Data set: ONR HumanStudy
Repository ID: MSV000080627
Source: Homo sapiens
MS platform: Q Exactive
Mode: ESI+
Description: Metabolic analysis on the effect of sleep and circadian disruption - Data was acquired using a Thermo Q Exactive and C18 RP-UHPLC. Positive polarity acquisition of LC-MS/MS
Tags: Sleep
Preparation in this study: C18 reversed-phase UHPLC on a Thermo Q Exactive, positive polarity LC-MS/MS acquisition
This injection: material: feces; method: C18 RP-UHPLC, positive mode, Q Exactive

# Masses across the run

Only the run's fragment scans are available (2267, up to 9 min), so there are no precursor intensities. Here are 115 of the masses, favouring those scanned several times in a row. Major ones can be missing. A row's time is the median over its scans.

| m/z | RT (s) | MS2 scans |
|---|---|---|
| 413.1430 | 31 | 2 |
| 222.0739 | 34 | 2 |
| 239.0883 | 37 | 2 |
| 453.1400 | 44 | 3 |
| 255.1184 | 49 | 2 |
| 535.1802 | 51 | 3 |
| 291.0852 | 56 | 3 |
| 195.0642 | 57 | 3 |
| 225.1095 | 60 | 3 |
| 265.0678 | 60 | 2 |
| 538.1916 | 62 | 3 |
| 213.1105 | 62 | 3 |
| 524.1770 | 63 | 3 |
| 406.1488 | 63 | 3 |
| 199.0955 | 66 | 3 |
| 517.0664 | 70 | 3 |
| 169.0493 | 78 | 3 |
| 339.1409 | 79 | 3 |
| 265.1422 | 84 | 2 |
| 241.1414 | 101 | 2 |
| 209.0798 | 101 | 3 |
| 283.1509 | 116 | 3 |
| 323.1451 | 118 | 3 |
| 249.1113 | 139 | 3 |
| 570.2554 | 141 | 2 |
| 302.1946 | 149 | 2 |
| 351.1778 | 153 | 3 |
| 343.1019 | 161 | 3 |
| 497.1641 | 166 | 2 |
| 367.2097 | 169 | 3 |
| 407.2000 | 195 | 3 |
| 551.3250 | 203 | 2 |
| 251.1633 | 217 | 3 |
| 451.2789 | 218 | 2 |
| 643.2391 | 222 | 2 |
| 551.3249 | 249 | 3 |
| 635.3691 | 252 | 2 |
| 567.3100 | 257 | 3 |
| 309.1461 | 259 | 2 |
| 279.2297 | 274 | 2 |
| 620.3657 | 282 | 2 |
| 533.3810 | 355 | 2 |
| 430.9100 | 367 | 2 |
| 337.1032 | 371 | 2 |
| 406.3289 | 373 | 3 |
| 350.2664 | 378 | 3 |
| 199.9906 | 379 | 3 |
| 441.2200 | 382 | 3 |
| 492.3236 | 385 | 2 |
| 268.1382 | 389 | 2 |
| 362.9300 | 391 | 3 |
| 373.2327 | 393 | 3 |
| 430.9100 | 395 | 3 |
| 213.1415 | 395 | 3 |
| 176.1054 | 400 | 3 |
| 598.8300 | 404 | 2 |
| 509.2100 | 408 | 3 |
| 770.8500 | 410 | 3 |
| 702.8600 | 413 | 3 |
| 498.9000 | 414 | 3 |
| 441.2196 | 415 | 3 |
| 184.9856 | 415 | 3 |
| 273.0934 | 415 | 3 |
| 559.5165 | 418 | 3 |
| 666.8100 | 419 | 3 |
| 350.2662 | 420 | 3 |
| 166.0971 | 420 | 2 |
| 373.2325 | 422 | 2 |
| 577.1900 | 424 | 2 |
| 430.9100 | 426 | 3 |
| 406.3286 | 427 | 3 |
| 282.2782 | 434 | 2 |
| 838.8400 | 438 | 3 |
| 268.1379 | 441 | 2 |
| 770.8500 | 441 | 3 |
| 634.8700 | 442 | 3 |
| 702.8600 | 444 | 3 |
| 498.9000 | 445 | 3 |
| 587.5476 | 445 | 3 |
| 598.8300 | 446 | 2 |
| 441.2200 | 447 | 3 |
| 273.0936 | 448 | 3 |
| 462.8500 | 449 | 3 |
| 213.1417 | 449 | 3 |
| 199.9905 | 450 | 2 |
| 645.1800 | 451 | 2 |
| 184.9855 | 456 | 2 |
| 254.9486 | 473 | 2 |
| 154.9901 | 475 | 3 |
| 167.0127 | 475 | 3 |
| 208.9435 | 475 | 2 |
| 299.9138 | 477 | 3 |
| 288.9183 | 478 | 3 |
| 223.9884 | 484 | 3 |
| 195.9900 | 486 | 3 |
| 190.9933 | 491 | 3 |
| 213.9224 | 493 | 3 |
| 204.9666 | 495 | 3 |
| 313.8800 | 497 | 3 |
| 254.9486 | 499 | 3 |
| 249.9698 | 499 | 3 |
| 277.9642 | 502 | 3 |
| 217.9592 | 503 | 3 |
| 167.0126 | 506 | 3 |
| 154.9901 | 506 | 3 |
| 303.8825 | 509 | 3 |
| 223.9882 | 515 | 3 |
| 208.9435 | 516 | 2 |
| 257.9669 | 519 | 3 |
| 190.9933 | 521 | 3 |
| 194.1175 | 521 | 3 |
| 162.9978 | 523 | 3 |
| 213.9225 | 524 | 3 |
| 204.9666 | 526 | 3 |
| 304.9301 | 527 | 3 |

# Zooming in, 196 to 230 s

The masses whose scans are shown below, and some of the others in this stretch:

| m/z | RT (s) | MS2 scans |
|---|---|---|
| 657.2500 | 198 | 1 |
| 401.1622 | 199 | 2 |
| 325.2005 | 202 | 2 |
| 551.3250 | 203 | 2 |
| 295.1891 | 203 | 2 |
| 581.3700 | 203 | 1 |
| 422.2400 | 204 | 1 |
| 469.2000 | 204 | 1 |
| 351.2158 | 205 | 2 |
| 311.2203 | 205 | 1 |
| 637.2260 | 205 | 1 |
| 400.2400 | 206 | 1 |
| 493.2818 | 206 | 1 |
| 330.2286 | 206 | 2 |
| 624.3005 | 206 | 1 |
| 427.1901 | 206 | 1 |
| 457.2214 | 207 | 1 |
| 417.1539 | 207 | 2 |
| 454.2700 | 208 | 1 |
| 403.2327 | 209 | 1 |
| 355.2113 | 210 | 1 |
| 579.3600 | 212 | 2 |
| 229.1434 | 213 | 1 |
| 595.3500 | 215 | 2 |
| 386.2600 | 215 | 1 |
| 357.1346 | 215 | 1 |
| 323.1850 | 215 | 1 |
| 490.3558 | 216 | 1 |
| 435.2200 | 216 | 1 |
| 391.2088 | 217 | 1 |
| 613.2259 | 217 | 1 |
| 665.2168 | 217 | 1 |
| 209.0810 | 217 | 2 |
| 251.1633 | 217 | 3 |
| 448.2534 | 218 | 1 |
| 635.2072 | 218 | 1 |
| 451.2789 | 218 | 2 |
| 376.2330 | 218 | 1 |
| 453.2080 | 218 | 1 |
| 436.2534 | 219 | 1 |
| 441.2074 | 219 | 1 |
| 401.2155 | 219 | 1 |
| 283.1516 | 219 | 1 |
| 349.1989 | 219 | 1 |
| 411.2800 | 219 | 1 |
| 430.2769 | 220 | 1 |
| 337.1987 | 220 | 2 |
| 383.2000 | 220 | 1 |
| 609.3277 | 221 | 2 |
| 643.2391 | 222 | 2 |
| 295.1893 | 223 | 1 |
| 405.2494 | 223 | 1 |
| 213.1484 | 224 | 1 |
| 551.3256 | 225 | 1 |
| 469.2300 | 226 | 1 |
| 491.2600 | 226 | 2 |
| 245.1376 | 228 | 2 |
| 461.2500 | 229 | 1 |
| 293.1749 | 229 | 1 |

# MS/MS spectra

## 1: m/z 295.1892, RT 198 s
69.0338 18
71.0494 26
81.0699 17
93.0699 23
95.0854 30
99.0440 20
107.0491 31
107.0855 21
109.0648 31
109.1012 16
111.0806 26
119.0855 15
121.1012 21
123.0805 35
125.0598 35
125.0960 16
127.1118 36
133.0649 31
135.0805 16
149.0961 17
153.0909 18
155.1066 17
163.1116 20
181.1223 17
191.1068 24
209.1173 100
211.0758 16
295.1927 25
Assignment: C17H27O4+; most likely C17H26O4 as [M+H]+. No structure assigned. Confidence 0.88.
Peak formulas, by exact mass:
- m/z 295.1927 C17H27O4+ (precursor)
- m/z 209.1173 C12H17O3+ (C5H10O lost)
- m/z 191.1068 C12H15O2+
- m/z 181.1223 C11H17O2+
- m/z 163.1116 C11H15O+
- m/z 155.1066 C9H15O2+
- m/z 153.0909 C9H13O2+
- m/z 149.0961 C10H13O+
- m/z 133.0649 C9H9O+
- m/z 127.1118 C8H15O+
- m/z 125.0598 C7H9O2+
- m/z 121.1012 C9H13+
- m/z 119.0855 C9H11+
- m/z 111.0806 C7H11O+
- m/z 109.1012 C8H13+
- m/z 109.0648 C7H9O+
- m/z 107.0855 C8H11+
- m/z 107.0491 C7H7O+
- m/z 99.0440 C5H7O2+
- m/z 95.0854 C7H11+
- m/z 93.0699 C7H9+
- m/z 81.0699 C6H9+
- m/z 71.0494 C4H7O+
- m/z 69.0338 C4H5O+

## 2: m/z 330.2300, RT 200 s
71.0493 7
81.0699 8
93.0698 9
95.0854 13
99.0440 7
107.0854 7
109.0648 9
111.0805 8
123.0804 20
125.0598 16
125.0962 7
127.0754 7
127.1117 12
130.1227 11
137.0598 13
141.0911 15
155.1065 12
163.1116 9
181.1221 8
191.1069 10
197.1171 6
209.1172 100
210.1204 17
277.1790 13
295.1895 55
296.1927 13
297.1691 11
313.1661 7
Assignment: C17H32NO5+; most likely C17H28O5 as [M+NH4]+. No structure assigned. Confidence 0.82.
Peak formulas, by exact mass:
- m/z 295.1895 C17H27O4+ (H2O + NH3 lost)
- m/z 277.1790 C17H25O3+ (2 H2O + NH3 lost)
- m/z 197.1171 C11H17O3+
- m/z 181.1221 C11H17O2+
- m/z 163.1116 C11H15O+
- m/z 155.1065 C9H15O2+
- m/z 141.0911 C8H13O2+
- m/z 137.0598 C8H9O2+
- m/z 127.1117 C8H15O+
- m/z 127.0754 C7H11O2+
- m/z 125.0598 C7H9O2+
- m/z 111.0805 C7H11O+
- m/z 109.0648 C7H9O+
- m/z 107.0854 C8H11+
- m/z 99.0440 C5H7O2+
- m/z 95.0854 C7H11+
- m/z 93.0698 C7H9+
- m/z 81.0699 C6H9+
- m/z 71.0493 C4H7O+

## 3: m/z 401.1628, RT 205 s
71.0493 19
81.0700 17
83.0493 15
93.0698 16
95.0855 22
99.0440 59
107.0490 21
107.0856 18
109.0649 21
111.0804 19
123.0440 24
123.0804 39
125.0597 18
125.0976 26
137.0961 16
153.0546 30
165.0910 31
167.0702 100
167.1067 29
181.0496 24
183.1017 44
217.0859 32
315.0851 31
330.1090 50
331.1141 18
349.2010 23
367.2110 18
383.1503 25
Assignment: Losses from the precursor: H2O to 383.1503. Low-mass fragments fit 107.0856 C8H11+, 95.0855 C7H11+, 93.0698 C7H9+, 81.0700 C6H9+.

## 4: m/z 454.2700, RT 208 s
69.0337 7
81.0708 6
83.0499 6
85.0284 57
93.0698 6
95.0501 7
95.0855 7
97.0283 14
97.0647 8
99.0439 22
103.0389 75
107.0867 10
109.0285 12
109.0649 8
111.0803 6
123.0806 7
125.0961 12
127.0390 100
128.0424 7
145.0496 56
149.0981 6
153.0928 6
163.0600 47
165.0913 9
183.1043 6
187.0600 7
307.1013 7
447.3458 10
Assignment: Low-mass fragments fit 107.0867 C8H11+, 103.0389 C4H7O3+, 95.0855 C7H11+, 95.0501 C6H7O+, 93.0698 C7H9+, 85.0284 C4H5O2+, 83.0499 C5H7O+, 81.0708 C6H9+. Formula candidates: C26H36N3O4+, score 0.21.

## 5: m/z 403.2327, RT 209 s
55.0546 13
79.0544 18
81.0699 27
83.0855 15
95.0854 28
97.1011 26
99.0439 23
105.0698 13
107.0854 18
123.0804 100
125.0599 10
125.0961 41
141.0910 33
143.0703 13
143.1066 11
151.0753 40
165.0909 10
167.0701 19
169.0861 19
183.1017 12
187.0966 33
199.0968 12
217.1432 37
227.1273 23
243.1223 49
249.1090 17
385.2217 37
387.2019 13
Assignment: Losses from the precursor: H2O to 385.2217. Formula candidates: C20H35O8+, score 0.78; C21H31N4O4+, score 0.19. The first would be C20H34O8 as [M+H]+. If C20H35O8+: peaks explained: 387.2019 C19H31O8+, 385.2217 C20H33O7+, 243.1223 C12H19O5+, 227.1273 C12H19O4+, 217.1432 C11H21O4+, 199.0968 C10H15O4+, 187.0966 C9H15O4+, 183.1017 C10H15O3+, 169.0861 C9H13O3+, 167.0701 C9H11O3+, 165.0909 C10H13O2+, 151.0753 C9H11O2+, 143.1066 C8H15O2+, 143.0703 C7H11O3+, 141.0910 C8H13O2+, 125.0599 C7H9O2+, 107.0854 C8H11+, 105.0698 C8H9+, 99.0439 C5H7O2+, 97.1011 C7H13+, 95.0854 C7H11+, 83.0855 C6H11+, 81.0699 C6H9+, 79.0544 C6H7+, 55.0546 C4H7+.

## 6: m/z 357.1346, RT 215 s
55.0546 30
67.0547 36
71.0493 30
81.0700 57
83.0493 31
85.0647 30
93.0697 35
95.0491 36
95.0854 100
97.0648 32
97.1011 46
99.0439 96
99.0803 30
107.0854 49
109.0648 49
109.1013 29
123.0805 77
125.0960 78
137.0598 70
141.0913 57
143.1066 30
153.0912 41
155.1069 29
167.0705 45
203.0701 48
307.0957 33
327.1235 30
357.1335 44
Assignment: C20H21O6+; most likely C20H20O6 as [M+H]+. No structure assigned. Confidence 0.71.
Peak formulas, by exact mass:
- m/z 357.1335 C20H21O6+ (precursor)
- m/z 327.1235 C19H19O5+ (CH2O lost)
- m/z 307.0957 C19H15O4+
- m/z 203.0701 C12H11O3+
- m/z 167.0705 C9H11O3+
- m/z 155.1069 C9H15O2+
- m/z 153.0912 C9H13O2+
- m/z 143.1066 C8H15O2+
- m/z 141.0913 C8H13O2+
- m/z 137.0598 C8H9O2+
- m/z 109.1013 C8H13+
- m/z 109.0648 C7H9O+
- m/z 107.0854 C8H11+
- m/z 99.0803 C6H11O+
- m/z 99.0439 C5H7O2+
- m/z 97.1011 C7H13+
- m/z 97.0648 C6H9O+
- m/z 95.0854 C7H11+
- m/z 95.0491 C6H7O+
- m/z 93.0697 C7H9+
- m/z 85.0647 C5H9O+
- m/z 83.0493 C5H7O+
- m/z 81.0700 C6H9+
- m/z 71.0493 C4H7O+
- m/z 67.0547 C5H7+
- m/z 55.0546 C4H7+
Ranked candidates for C20H20O6 [M+H]+:
- Pluviatilol, COc1cc(C2OCC3C(c4ccc5c(c4)OCO5)OCC23)ccc1O 0.21
- Conidendrin, COc1cc(C2c3cc(O)c(OC)cc3CC3C(=O)OCC32)ccc1O 0.18
- Balanophonin, COc1cc(C2Oc3c(OC)cc(C=CC=O)cc3C2CO)ccc1O 0.09
- Pluviatolide, COc1cc(CC2C(=O)OCC2Cc2ccc3c(c2)OCO3)ccc1O 0.05
- Cubebin, OC1OCC(Cc2ccc3c(c2)OCO3)C1Cc1ccc2c(c1)OCO2 0.04
- other 0.43

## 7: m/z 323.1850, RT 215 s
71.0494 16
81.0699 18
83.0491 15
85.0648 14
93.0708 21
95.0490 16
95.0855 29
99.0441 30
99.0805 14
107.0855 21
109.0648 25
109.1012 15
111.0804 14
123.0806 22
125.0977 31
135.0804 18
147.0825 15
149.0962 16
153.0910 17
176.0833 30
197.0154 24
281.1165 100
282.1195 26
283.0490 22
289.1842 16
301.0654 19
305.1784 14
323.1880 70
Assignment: Tentative composition C18H27O5+. Confidence 0.76.
Peak formulas, by exact mass:
- m/z 323.1880 C18H27O5+ (precursor)
- m/z 153.0910 C9H13O2+
- m/z 149.0962 C10H13O+
- m/z 111.0804 C7H11O+
- m/z 109.1012 C8H13+
- m/z 109.0648 C7H9O+
- m/z 107.0855 C8H11+
- m/z 99.0805 C6H11O+
- m/z 99.0441 C5H7O2+
- m/z 95.0855 C7H11+
- m/z 95.0490 C6H7O+
- m/z 93.0708 C7H9+
- m/z 85.0648 C5H9O+
- m/z 83.0491 C5H7O+
- m/z 81.0699 C6H9+
- m/z 71.0494 C4H7O+

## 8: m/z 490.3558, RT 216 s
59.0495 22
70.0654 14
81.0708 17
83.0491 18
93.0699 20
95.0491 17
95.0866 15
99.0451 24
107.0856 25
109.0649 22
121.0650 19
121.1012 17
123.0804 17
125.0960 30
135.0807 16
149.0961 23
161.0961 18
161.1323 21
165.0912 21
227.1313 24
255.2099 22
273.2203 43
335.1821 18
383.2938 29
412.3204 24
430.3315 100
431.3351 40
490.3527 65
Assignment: Tentative composition C29H48NO5+. This scan alone may not settle the call. Confidence 0.74.
Peak formulas, by exact mass:
- m/z 490.3527 C29H48NO5+ (precursor)
- m/z 430.3315 C27H44NO3+ (C2H4O2 lost)
- m/z 412.3204 C27H42NO2+ (C2H6O3 lost)
- m/z 383.2938 C26H39O2+
- m/z 273.2203 C19H29O+
- m/z 255.2099 C19H27+
- m/z 165.0912 C10H13O2+
- m/z 161.1323 C12H17+
- m/z 161.0961 C11H13O+
- m/z 149.0961 C10H13O+
- m/z 121.1012 C9H13+
- m/z 121.0650 C8H9O+
- m/z 109.0649 C7H9O+
- m/z 107.0856 C8H11+
- m/z 99.0451 C5H7O2+
- m/z 95.0866 C7H11+
- m/z 95.0491 C6H7O+
- m/z 93.0699 C7H9+
- m/z 83.0491 C5H7O+
- m/z 81.0708 C6H9+
- m/z 70.0654 C4H8N+
- m/z 59.0495 C3H7O+

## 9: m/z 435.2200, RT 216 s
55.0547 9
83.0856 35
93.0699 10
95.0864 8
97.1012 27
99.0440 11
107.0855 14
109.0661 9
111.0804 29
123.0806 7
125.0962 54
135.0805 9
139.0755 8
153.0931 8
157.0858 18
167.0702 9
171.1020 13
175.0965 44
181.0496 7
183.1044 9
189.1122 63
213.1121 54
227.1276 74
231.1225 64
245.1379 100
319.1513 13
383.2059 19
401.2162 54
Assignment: Low-mass fragments fit 109.0661 C7H9O+, 107.0855 C8H11+, 97.1012 C7H13+, 95.0864 C7H11+, 93.0699 C7H9+, 83.0856 C6H11+, 55.0547 C4H7+. Formula candidates: C20H35O10+, score 0.33; C24H35O5S+, score 0.09.

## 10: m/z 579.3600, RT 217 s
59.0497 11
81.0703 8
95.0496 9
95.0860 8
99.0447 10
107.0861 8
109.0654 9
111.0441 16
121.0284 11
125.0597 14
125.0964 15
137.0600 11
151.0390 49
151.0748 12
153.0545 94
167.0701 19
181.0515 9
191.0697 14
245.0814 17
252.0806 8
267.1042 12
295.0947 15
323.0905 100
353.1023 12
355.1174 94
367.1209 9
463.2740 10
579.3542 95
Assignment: Low-mass fragments fit 109.0654 C7H9O+, 107.0861 C8H11+, 99.0447 C5H7O2+, 95.0860 C7H11+, 81.0703 C6H9+, 59.0497 C3H7O+.

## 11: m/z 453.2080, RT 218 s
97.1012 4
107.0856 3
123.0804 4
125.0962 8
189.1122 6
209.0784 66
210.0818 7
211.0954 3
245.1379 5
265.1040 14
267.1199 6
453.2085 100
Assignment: C21H34NaO9+; most likely C21H34O9 as [M+Na]+. No structure assigned. Confidence 0.89.
Peak formulas, by exact mass:
- m/z 453.2085 C21H34NaO9+ (precursor)
- m/z 267.1199 C12H20NaO5+
- m/z 265.1040 C12H18NaO5+
- m/z 245.1379 C12H21O5+
- m/z 209.0784 C9H14NaO4+
- m/z 189.1122 C9H17O4+
- m/z 107.0856 C8H11+
- m/z 97.1012 C7H13+

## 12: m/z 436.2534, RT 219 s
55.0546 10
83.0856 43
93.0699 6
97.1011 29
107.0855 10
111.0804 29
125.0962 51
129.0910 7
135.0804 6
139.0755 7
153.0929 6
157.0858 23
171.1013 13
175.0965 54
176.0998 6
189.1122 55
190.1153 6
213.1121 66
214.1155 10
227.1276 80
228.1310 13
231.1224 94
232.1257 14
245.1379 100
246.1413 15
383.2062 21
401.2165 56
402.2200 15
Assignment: Tentative composition C20H38NO9+.
Peak formulas, by exact mass:
- m/z 401.2165 C20H33O8+ (H2O + NH3 lost)
- m/z 383.2062 C20H31O7+ (2 H2O + NH3 lost)
- m/z 245.1379 C12H21O5+
- m/z 231.1224 C11H19O5+
- m/z 227.1276 C12H19O4+
- m/z 213.1121 C11H17O4+
- m/z 189.1122 C9H17O4+
- m/z 175.0965 C8H15O4+
- m/z 171.1013 C9H15O3+
- m/z 157.0858 C8H13O3+
- m/z 139.0755 C8H11O2+
- m/z 129.0910 C7H13O2+
- m/z 111.0804 C7H11O+
- m/z 107.0855 C8H11+
- m/z 97.1011 C7H13+
- m/z 93.0699 C7H9+
- m/z 83.0856 C6H11+
- m/z 55.0546 C4H7+

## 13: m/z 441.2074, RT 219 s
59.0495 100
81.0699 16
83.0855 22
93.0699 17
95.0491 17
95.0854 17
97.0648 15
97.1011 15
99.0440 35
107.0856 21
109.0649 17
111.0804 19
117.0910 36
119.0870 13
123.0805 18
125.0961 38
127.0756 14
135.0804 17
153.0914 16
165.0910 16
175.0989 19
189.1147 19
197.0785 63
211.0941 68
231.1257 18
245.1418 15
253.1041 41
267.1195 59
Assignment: C20H34NaO9+; most likely C20H34O9 as [M+Na]+. No structure assigned. Confidence 0.93.
Peak formulas, by exact mass:
- m/z 267.1195 C12H20NaO5+
- m/z 253.1041 C11H18NaO5+
- m/z 211.0941 C9H16NaO4+
- m/z 197.0785 C8H14NaO4+
- m/z 165.0910 C10H13O2+
- m/z 153.0914 C9H13O2+
- m/z 127.0756 C7H11O2+
- m/z 117.0910 C6H13O2+
- m/z 111.0804 C7H11O+
- m/z 109.0649 C7H9O+
- m/z 107.0856 C8H11+
- m/z 99.0440 C5H7O2+
- m/z 97.1011 C7H13+
- m/z 97.0648 C6H9O+
- m/z 95.0854 C7H11+
- m/z 95.0491 C6H7O+
- m/z 93.0699 C7H9+
- m/z 83.0855 C6H11+
- m/z 81.0699 C6H9+
- m/z 59.0495 C3H7O+

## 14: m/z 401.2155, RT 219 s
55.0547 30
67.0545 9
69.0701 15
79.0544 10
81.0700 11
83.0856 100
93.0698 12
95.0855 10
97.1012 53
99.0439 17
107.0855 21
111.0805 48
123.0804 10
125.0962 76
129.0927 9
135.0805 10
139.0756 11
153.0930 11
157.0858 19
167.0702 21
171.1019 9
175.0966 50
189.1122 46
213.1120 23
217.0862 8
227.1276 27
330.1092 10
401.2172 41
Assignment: Tentative composition C20H33O8+. Confidence 0.70.
Peak formulas, by exact mass:
- m/z 401.2172 C20H33O8+ (precursor)
- m/z 227.1276 C12H19O4+
- m/z 217.0862 C13H13O3+
- m/z 213.1120 C11H17O4+
- m/z 189.1122 C9H17O4+
- m/z 175.0966 C8H15O4+
- m/z 171.1019 C9H15O3+
- m/z 167.0702 C9H11O3+
- m/z 157.0858 C8H13O3+
- m/z 139.0756 C8H11O2+
- m/z 111.0805 C7H11O+
- m/z 107.0855 C8H11+
- m/z 99.0439 C5H7O2+
- m/z 97.1012 C7H13+
- m/z 95.0855 C7H11+
- m/z 93.0698 C7H9+
- m/z 83.0856 C6H11+
- m/z 81.0700 C6H9+
- m/z 79.0544 C6H7+
- m/z 69.0701 C5H9+
- m/z 67.0545 C5H7+
- m/z 55.0547 C4H7+

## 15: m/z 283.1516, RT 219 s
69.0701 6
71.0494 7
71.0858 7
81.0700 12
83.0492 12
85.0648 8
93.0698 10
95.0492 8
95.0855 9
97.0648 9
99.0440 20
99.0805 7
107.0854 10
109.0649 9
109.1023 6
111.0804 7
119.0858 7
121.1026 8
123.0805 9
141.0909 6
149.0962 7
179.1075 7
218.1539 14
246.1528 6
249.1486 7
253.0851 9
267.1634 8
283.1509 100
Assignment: Low-mass fragments fit 119.0858 C9H11+, 109.1023 C8H13+, 107.0854 C8H11+, 95.0855 C7H11+, 93.0698 C7H9+, 81.0700 C6H9+, 71.0858 C5H11+, 69.0701 C5H9+.

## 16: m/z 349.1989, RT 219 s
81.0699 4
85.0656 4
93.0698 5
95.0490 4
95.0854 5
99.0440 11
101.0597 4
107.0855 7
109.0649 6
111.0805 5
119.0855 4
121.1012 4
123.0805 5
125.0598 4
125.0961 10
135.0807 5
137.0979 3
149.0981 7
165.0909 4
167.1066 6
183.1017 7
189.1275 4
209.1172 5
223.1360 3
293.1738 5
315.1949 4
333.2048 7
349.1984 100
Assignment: Tentative composition C20H29O5+. This ion alone may not settle the call. Confidence 0.79.
Peak formulas, by exact mass:
- m/z 349.1984 C20H29O5+ (precursor)
- m/z 293.1738 C17H25O4+ (C3H4O lost)
- m/z 209.1172 C12H17O3+
- m/z 189.1275 C13H17O+
- m/z 183.1017 C10H15O3+
- m/z 167.1066 C10H15O2+
- m/z 165.0909 C10H13O2+
- m/z 125.0598 C7H9O2+
- m/z 121.1012 C9H13+
- m/z 119.0855 C9H11+
- m/z 111.0805 C7H11O+
- m/z 109.0649 C7H9O+
- m/z 107.0855 C8H11+
- m/z 101.0597 C5H9O2+
- m/z 99.0440 C5H7O2+
- m/z 95.0854 C7H11+
- m/z 95.0490 C6H7O+
- m/z 93.0698 C7H9+
- m/z 85.0656 C5H9O+
- m/z 81.0699 C6H9+

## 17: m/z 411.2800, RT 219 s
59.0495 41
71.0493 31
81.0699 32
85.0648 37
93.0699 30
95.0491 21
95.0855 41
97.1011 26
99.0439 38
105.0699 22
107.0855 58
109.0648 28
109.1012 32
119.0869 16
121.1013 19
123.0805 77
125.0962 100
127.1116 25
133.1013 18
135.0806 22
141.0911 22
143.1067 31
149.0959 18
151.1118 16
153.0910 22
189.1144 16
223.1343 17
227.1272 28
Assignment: Low-mass fragments fit 133.1013 C10H13+, 121.1013 C9H13+, 109.1012 C8H13+, 107.0855 C8H11+, 105.0699 C8H9+, 97.1011 C7H13+, 95.0855 C7H11+, 93.0699 C7H9+, 81.0699 C6H9+, 59.0495 C3H7O+.

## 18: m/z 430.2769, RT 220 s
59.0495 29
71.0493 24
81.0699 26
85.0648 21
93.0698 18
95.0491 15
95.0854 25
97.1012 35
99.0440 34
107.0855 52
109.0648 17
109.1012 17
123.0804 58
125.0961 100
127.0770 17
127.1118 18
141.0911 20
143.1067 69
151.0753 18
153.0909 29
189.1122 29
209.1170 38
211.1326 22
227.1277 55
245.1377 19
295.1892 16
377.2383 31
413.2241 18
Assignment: Ion formula C22H40NO7+; adduct and structure open. Confidence 0.97.
Peak formulas, by exact mass:
- m/z 295.1892 C17H27O4+
- m/z 245.1377 C12H21O5+
- m/z 227.1277 C12H19O4+
- m/z 211.1326 C12H19O3+
- m/z 209.1170 C12H17O3+
- m/z 189.1122 C9H17O4+
- m/z 153.0909 C9H13O2+
- m/z 151.0753 C9H11O2+
- m/z 143.1067 C8H15O2+
- m/z 141.0911 C8H13O2+
- m/z 127.1118 C8H15O+
- m/z 109.1012 C8H13+
- m/z 109.0648 C7H9O+
- m/z 107.0855 C8H11+
- m/z 99.0440 C5H7O2+
- m/z 97.1012 C7H13+
- m/z 95.0854 C7H11+
- m/z 95.0491 C6H7O+
- m/z 93.0698 C7H9+
- m/z 85.0648 C5H9O+
- m/z 81.0699 C6H9+
- m/z 71.0493 C4H7O+
- m/z 59.0495 C3H7O+

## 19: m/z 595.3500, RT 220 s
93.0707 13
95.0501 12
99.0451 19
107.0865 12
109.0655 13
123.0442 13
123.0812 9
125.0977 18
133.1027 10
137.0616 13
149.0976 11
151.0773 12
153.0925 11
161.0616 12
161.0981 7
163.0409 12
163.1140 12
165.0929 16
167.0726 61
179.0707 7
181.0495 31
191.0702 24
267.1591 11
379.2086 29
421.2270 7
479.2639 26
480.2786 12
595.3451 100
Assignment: Low-mass fragments fit 109.0655 C7H9O+, 107.0865 C8H11+, 99.0451 C5H7O2+, 95.0501 C6H7O+, 93.0707 C7H9+.

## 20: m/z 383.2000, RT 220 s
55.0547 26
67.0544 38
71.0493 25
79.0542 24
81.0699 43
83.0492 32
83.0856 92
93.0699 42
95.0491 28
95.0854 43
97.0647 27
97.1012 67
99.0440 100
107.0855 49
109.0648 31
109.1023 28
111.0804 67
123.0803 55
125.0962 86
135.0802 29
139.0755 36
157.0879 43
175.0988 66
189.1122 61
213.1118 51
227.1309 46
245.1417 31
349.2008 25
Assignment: Tentative composition C18H32NaO7+. This spectrum alone may not be enough to confirm it. Confidence 0.63.
Peak formulas, by exact mass:
- m/z 213.1118 C11H17O4+
- m/z 189.1122 C9H17O4+
- m/z 139.0755 C8H11O2+
- m/z 111.0804 C7H11O+
- m/z 109.1023 C8H13+
- m/z 109.0648 C7H9O+
- m/z 107.0855 C8H11+
- m/z 99.0440 C5H7O2+
- m/z 97.1012 C7H13+
- m/z 97.0647 C6H9O+
- m/z 95.0854 C7H11+
- m/z 95.0491 C6H7O+
- m/z 93.0699 C7H9+
- m/z 83.0856 C6H11+
- m/z 83.0492 C5H7O+
- m/z 81.0699 C6H9+
- m/z 79.0542 C6H7+
- m/z 71.0493 C4H7O+
- m/z 67.0544 C5H7+
- m/z 55.0547 C4H7+
Ranked candidates for C18H32O7 [M+Na]+:
- Tributyl citrate, CCCCOC(=O)CC(O)(CC(=O)OCCCC)C(=O)OCCCC 0.43
- other 0.57

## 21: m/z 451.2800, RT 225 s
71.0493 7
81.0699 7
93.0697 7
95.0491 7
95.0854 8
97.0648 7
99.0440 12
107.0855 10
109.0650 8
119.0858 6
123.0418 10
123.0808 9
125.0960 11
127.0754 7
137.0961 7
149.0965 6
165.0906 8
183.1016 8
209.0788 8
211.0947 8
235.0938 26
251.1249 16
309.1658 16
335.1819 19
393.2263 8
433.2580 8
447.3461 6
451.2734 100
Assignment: Low-mass fragments fit 119.0858 C9H11+, 107.0855 C8H11+, 95.0854 C7H11+, 93.0697 C7H9+, 81.0699 C6H9+.

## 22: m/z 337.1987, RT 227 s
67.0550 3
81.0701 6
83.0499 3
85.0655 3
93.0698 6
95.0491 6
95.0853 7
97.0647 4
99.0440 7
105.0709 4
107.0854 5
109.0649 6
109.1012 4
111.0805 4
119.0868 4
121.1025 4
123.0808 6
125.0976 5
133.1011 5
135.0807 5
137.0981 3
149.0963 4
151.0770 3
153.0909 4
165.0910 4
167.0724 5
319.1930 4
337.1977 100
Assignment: Tentative composition C19H29O5+. This spectrum alone may not be enough to confirm it. Confidence 0.62.
Peak formulas, by exact mass:
- m/z 337.1977 C19H29O5+ (precursor)
- m/z 165.0910 C10H13O2+
- m/z 153.0909 C9H13O2+
- m/z 149.0963 C10H13O+
- m/z 133.1011 C10H13+
- m/z 119.0868 C9H11+
- m/z 111.0805 C7H11O+
- m/z 109.1012 C8H13+
- m/z 109.0649 C7H9O+
- m/z 107.0854 C8H11+
- m/z 105.0709 C8H9+
- m/z 99.0440 C5H7O2+
- m/z 97.0647 C6H9O+
- m/z 95.0853 C7H11+
- m/z 95.0491 C6H7O+
- m/z 93.0698 C7H9+
- m/z 85.0655 C5H9O+
- m/z 83.0499 C5H7O+
- m/z 81.0701 C6H9+
- m/z 67.0550 C5H7+

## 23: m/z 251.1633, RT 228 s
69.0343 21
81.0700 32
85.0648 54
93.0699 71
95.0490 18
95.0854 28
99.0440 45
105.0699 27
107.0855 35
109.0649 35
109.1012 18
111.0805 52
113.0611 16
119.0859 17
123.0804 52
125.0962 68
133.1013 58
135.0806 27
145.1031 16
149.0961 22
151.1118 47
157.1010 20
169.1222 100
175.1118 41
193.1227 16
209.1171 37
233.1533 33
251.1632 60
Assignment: Ion formula C15H23O3+; adduct and structure open. Confidence 1.00.
Peak formulas, by exact mass:
- m/z 251.1632 C15H23O3+ (precursor)
- m/z 233.1533 C15H21O2+ (H2O lost)
- m/z 209.1171 C12H17O3+ (C3H6 lost)
- m/z 193.1227 C12H17O2+ (C3H6O lost)
- m/z 175.1118 C12H15O+ (C3H8O2 lost)
- m/z 169.1222 C10H17O2+ (C5H6O lost)
- m/z 157.1010 C12H13+
- m/z 151.1118 C10H15O+
- m/z 149.0961 C10H13O+
- m/z 133.1013 C10H13+
- m/z 119.0859 C9H11+
- m/z 111.0805 C7H11O+
- m/z 109.1012 C8H13+
- m/z 109.0649 C7H9O+
- m/z 107.0855 C8H11+
- m/z 105.0699 C8H9+
- m/z 99.0440 C5H7O2+
- m/z 95.0854 C7H11+
- m/z 95.0490 C6H7O+
- m/z 93.0699 C7H9+
- m/z 85.0648 C5H9O+
- m/z 81.0700 C6H9+
- m/z 69.0343 C4H5O+

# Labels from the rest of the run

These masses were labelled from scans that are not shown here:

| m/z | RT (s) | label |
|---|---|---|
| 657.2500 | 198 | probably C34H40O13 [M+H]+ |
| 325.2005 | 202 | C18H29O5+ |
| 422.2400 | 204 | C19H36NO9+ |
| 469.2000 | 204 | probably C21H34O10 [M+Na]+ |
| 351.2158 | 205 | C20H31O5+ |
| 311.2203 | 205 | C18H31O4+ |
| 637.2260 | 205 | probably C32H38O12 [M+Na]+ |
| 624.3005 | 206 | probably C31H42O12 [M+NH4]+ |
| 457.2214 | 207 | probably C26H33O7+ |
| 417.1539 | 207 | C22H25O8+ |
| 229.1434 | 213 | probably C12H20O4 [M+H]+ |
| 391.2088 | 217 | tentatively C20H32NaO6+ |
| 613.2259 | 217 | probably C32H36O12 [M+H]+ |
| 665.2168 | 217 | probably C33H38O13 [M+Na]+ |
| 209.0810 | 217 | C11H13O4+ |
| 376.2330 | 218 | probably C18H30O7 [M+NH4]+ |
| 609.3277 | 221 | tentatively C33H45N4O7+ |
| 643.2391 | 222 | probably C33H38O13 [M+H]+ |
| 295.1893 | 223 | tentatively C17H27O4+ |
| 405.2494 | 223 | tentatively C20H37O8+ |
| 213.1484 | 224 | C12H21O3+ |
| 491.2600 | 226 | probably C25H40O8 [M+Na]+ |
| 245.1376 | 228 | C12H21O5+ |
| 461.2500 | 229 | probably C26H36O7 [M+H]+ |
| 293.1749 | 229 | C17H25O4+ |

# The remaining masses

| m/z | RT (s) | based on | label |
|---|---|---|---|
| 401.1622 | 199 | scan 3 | unlabelled |
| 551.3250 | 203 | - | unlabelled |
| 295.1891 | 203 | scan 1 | probably C17H26O4 [M+H]+ |
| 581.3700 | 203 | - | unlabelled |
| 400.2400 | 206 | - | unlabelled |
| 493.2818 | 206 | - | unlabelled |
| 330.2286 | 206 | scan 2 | probably C17H28O5 [M+NH4]+ |
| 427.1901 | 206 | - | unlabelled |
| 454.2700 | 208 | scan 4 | unlabelled |
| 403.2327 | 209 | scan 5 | unlabelled |
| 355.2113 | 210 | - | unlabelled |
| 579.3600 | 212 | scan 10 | unlabelled |
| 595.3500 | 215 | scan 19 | unlabelled |
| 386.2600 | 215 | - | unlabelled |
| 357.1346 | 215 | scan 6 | probably C20H20O6 [M+H]+ |
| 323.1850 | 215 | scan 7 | tentatively C18H27O5+ |
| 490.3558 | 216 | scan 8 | tentatively C29H48NO5+ |
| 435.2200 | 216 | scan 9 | unlabelled |
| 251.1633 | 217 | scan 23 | C15H23O3+ |
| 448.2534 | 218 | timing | probably [M+NH4]+ of the molecule that gives 453.2080 (C21H34O9) |
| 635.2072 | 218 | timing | probably [M+Na]+ of the molecule that gives 613.2259 (C32H36O12) |
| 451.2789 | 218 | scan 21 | unlabelled |
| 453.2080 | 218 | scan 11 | probably C21H34O9 [M+Na]+ |
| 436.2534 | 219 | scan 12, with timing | probably [M+NH4]+ of the molecule that gives 441.2074 (C20H34O9) |
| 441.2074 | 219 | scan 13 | probably C20H34O9 [M+Na]+ |
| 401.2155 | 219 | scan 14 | tentatively C20H33O8+ |
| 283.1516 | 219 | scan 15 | unlabelled |
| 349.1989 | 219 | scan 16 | tentatively C20H29O5+ |
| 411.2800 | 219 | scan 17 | unlabelled |
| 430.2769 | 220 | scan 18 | C22H40NO7+ |
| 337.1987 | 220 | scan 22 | tentatively C19H29O5+ |
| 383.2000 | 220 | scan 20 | tentatively C18H32NaO7+ |
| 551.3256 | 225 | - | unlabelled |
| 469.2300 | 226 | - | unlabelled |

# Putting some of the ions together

- At 217 s, 2 masses probably come from one molecule, C32H36O12: 613.2259 [M+H]+ and 635.2072 [M+Na]+.
- At 218 s, 2 masses probably come from one molecule, C21H34O9: 453.2080 [M+Na]+ and 448.2534 [M+NH4]+.
- At 219 s, 2 masses probably come from one molecule, C20H34O9: 441.2074 [M+Na]+ and 436.2534 [M+NH4]+.